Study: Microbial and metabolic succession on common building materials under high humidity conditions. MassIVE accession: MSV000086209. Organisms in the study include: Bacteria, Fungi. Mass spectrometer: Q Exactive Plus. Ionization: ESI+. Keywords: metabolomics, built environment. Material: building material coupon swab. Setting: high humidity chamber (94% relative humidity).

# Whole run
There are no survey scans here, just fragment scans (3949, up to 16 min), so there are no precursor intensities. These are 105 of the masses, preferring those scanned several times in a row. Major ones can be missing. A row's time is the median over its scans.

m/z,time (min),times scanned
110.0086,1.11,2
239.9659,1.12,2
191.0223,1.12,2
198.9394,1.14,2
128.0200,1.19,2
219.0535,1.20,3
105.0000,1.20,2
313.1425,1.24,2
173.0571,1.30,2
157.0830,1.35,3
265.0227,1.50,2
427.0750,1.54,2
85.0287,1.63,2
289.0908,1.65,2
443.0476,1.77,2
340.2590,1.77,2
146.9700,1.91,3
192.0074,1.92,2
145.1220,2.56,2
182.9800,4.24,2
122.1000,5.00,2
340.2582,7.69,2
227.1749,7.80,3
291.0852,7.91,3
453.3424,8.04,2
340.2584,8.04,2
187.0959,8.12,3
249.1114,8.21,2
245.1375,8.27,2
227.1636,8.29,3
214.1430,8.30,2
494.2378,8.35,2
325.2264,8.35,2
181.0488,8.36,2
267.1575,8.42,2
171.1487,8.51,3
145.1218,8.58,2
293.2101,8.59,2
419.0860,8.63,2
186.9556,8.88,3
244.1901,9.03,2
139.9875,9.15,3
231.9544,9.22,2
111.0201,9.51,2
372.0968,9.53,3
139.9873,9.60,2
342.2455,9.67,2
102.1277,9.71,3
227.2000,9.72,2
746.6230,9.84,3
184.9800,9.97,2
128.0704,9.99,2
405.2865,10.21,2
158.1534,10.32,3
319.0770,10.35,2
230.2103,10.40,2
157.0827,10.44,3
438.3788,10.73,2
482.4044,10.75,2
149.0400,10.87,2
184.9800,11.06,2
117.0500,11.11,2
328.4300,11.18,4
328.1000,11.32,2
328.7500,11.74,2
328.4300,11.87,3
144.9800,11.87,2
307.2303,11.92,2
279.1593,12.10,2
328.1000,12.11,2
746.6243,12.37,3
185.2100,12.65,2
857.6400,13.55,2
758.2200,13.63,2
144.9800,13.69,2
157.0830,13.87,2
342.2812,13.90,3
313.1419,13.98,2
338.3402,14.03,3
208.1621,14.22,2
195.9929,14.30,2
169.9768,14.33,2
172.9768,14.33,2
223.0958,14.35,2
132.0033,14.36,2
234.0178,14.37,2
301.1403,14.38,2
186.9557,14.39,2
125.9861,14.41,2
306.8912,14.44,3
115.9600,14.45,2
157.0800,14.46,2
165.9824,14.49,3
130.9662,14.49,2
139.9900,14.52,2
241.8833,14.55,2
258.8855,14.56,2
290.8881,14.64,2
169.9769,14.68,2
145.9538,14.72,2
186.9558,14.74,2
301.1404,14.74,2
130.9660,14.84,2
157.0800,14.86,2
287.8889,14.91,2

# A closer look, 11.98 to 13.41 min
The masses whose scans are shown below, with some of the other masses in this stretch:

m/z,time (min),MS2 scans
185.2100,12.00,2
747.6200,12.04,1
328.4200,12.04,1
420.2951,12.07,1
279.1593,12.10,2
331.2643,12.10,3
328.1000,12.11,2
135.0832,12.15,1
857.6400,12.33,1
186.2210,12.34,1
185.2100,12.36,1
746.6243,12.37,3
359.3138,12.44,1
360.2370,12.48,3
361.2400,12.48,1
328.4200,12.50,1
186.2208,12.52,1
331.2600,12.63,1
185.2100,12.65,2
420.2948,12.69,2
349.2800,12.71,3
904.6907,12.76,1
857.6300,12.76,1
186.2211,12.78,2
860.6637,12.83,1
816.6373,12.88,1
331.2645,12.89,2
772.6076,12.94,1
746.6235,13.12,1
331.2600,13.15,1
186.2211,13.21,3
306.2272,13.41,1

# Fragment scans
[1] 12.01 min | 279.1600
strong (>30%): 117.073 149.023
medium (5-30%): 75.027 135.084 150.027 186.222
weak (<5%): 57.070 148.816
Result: [M+H]+ of C16H22O4; a weak lead is Dibutyl phthalate, CCCCOC(=O)c1ccccc1C(=O)OCCCC or something close to it.
Assigned peaks:
m/z 149.023 C8H5O3+ (loss of C8H18O)

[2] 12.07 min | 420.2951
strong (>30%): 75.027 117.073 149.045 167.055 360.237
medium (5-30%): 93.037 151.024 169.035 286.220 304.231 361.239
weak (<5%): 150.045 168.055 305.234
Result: Candidate ion formulas, none certain: C22H46NO2S2+ 0.70. The first would be C22H45NO2S2 as [M+H]+. If C22H46NO2S2+: fragment formulas: 360.237 C19H38NOS2+, 304.231 C16H34NO2S+, 286.220 C16H32NOS+, 169.035 C5H13O2S2+, 167.055 C6H15OS2+, 151.024 C5H11OS2+, 149.045 C6H13S2+, 117.073 C6H13S+, 93.037 C3H9OS+, 75.027 C3H7S+. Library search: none.

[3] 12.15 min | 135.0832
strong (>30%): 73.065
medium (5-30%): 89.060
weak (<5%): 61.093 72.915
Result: Likely formula C6H14OS ([M+H]+, ion C6H15OS+).
Assigned peaks:
m/z 73.065 C4H9O+ (loss of C2H6S)

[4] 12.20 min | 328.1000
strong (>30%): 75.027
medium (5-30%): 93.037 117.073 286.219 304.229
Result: Candidate ion formulas, none certain: C18H18NO3S+ 0.49. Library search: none.

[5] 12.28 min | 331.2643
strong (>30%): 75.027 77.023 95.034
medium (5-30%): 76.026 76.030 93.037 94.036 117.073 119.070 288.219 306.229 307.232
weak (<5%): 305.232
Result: By mass alone: 119.070 C5H11O3+, 77.023 C2H5O3+. No formula scored well. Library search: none.

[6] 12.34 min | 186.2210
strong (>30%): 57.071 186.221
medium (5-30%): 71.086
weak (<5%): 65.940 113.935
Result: Composition C12H28N+; not identified further.
Assigned peaks:
m/z 57.071 C4H9+ (loss of C8H19N)
m/z 71.086 C5H11+ (loss of C7H17N)
m/z 186.221 C12H28N+ precursor

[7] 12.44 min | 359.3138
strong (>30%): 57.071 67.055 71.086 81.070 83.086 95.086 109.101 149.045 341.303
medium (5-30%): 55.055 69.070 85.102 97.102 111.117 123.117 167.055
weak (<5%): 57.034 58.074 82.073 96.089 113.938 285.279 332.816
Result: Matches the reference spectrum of MG 18:0: C21H42O4, ion [M+H]+.
Assigned peaks:
m/z 55.055 C4H7+
m/z 57.034 C3H5O+
m/z 57.071 C4H9+
m/z 67.055 C5H7+
m/z 69.070 C5H9+
m/z 71.086 C5H11+
m/z 81.070 C6H9+
m/z 83.086 C6H11+
m/z 85.102 C6H13+
m/z 95.086 C7H11+
m/z 97.102 C7H13+
m/z 109.101 C8H13+
m/z 111.117 C8H15+
m/z 123.117 C9H15+
m/z 285.279 C18H37O2+ (loss of C3H6O2)
m/z 341.303 C21H41O3+ (loss of H2O)

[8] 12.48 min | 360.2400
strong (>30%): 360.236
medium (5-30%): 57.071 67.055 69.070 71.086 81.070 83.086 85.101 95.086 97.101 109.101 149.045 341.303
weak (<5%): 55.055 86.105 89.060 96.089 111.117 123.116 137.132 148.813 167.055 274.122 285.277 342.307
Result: Likely siloxane background ion. This scan alone may not settle the call.

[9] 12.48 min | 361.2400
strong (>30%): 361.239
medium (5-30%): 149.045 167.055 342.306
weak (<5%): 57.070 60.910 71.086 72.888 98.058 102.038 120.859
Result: By mass alone: 71.086 C5H11+, 57.070 C4H9+. No formula scored well. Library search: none.

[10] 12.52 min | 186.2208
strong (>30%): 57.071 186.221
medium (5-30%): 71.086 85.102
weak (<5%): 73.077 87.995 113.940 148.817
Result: Composition C12H28N+; not identified further.
Assigned peaks:
m/z 57.071 C4H9+ (loss of C8H19N)
m/z 71.086 C5H11+ (loss of C7H17N)
m/z 85.102 C6H13+ (loss of C6H15N)
m/z 186.221 C12H28N+ precursor

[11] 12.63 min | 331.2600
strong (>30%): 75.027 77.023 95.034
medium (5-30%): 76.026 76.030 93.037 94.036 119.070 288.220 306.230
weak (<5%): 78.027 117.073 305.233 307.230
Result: Best ion formula, uncertain: C20H36NaO2+. Another ion of the same compound would help confirm this. Some main peaks are unassigned, so the spectrum may be mixed.

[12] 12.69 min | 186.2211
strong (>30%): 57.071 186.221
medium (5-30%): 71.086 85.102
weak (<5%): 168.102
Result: Composition C12H28N+; not identified further.
Assigned peaks:
m/z 57.071 C4H9+ (loss of C8H19N)
m/z 71.086 C5H11+ (loss of C7H17N)
m/z 85.102 C6H13+ (loss of C6H15N)
m/z 186.221 C12H28N+ precursor

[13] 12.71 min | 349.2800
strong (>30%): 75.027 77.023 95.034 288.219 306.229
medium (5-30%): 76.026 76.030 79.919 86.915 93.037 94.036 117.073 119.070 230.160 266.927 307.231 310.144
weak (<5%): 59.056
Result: By mass alone: 119.070 C5H11O3+, 77.023 C2H5O3+. No formula scored well. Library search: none.

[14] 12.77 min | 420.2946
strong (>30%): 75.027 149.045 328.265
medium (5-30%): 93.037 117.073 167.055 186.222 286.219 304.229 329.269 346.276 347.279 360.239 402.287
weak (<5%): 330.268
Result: Neutral losses: H2O to 402.287. Candidate ion formulas, none certain: C22H46NO2S2+ 0.80. The first would be C22H45NO2S2 as [M+H]+. If C22H46NO2S2+: assigned ions: 402.287 C22H44NOS2+, 360.239 C19H38NOS2+, 346.276 C19H40NO2S+, 328.265 C19H38NOS+, 304.229 C16H34NO2S+, 286.219 C16H32NOS+, 186.222 C12H28N+, 167.055 C6H15OS2+, 149.045 C6H13S2+, 117.073 C6H13S+, 93.037 C3H9OS+, 75.027 C3H7S+. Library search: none.

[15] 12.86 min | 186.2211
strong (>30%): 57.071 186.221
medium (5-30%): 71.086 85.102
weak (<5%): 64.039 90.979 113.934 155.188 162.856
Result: Composition C12H28N+; not identified further.
Assigned peaks:
m/z 57.071 C4H9+ (loss of C8H19N)
m/z 71.086 C5H11+ (loss of C7H17N)
m/z 85.102 C6H13+ (loss of C6H15N)
m/z 186.221 C12H28N+ precursor

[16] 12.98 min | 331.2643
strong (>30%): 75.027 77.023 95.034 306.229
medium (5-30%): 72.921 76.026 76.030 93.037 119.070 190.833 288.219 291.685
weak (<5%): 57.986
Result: By mass alone: 119.070 C5H11O3+, 77.023 C2H5O3+. No formula scored well. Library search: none.

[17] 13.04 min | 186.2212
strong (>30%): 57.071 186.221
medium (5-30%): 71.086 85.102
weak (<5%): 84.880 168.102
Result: Composition C12H28N+; not identified further. Class: Organonitrogen compounds.
Assigned peaks:
m/z 57.071 C4H9+ (loss of C8H19N)
m/z 71.086 C5H11+ (loss of C7H17N)
m/z 85.102 C6H13+ (loss of C6H15N)
m/z 186.221 C12H28N+ precursor

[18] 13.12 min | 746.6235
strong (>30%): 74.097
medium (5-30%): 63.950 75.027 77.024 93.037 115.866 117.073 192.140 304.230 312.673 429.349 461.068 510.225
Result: By mass alone: 77.024 C2H5O3+, 74.097 C4H12N+. No formula scored well. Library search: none.

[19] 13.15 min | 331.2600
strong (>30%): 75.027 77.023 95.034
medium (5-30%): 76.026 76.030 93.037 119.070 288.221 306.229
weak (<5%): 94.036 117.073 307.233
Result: By mass alone: 119.070 C5H11O3+, 77.023 C2H5O3+. No formula scored well. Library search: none.

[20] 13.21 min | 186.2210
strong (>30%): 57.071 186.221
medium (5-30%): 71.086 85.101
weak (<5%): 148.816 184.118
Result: Composition C12H28N+; not identified further. Class: Organonitrogen compounds.
Assigned peaks:
m/z 57.071 C4H9+ (loss of C8H19N)
m/z 71.086 C5H11+ (loss of C7H17N)
m/z 85.101 C6H13+ (loss of C6H15N)
m/z 186.221 C12H28N+ precursor

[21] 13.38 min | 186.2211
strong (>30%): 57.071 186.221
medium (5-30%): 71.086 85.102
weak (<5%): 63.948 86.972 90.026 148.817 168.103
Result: Composition C12H28N+; not identified further.
Assigned peaks:
m/z 57.071 C4H9+ (loss of C8H19N)
m/z 71.086 C5H11+ (loss of C7H17N)
m/z 85.102 C6H13+ (loss of C6H15N)
m/z 186.221 C12H28N+ precursor

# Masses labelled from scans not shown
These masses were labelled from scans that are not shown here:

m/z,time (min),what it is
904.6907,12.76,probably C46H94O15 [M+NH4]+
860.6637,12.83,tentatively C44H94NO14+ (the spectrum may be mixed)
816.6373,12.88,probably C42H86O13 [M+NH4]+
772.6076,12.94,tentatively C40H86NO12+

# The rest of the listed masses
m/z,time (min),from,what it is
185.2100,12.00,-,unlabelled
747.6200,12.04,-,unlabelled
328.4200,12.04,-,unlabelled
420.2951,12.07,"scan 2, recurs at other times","unlabelled (perhaps background, or a peak's tail)"
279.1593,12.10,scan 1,"tentatively Dibutyl phthalate or an isomer, C16H22O4 [M+H]+, usually a lab contaminant"
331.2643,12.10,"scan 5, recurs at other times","unlabelled (perhaps background, or a peak's tail)"
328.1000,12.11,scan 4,unlabelled
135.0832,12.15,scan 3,probably C6H14OS [M+H]+
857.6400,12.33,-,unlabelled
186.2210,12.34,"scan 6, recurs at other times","C12H28N+ (perhaps background, or a peak's tail)"
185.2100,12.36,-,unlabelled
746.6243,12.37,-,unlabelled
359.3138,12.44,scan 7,"putatively MG 18:0, C21H42O4 [M+H]+"
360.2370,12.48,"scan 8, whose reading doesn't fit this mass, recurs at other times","unlabelled (perhaps background, or a peak's tail)"
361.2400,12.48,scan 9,unlabelled
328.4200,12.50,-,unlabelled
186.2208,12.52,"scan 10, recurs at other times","C12H28N+ (perhaps background, or a peak's tail)"
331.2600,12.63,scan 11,tentatively C20H36NaO2+ (the spectrum may be mixed)
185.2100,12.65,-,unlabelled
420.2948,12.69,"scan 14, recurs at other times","unlabelled (perhaps background, or a peak's tail)"
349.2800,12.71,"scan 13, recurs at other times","unlabelled (perhaps background, or a peak's tail)"
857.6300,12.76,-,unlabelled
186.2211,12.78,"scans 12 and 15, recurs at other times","C12H28N+ (perhaps background, or a peak's tail)"
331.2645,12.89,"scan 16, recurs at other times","unlabelled (perhaps background, or a peak's tail)"
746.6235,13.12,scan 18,unlabelled
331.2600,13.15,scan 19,unlabelled
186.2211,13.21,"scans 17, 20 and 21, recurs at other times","C12H28N+ (perhaps background, or a peak's tail)"
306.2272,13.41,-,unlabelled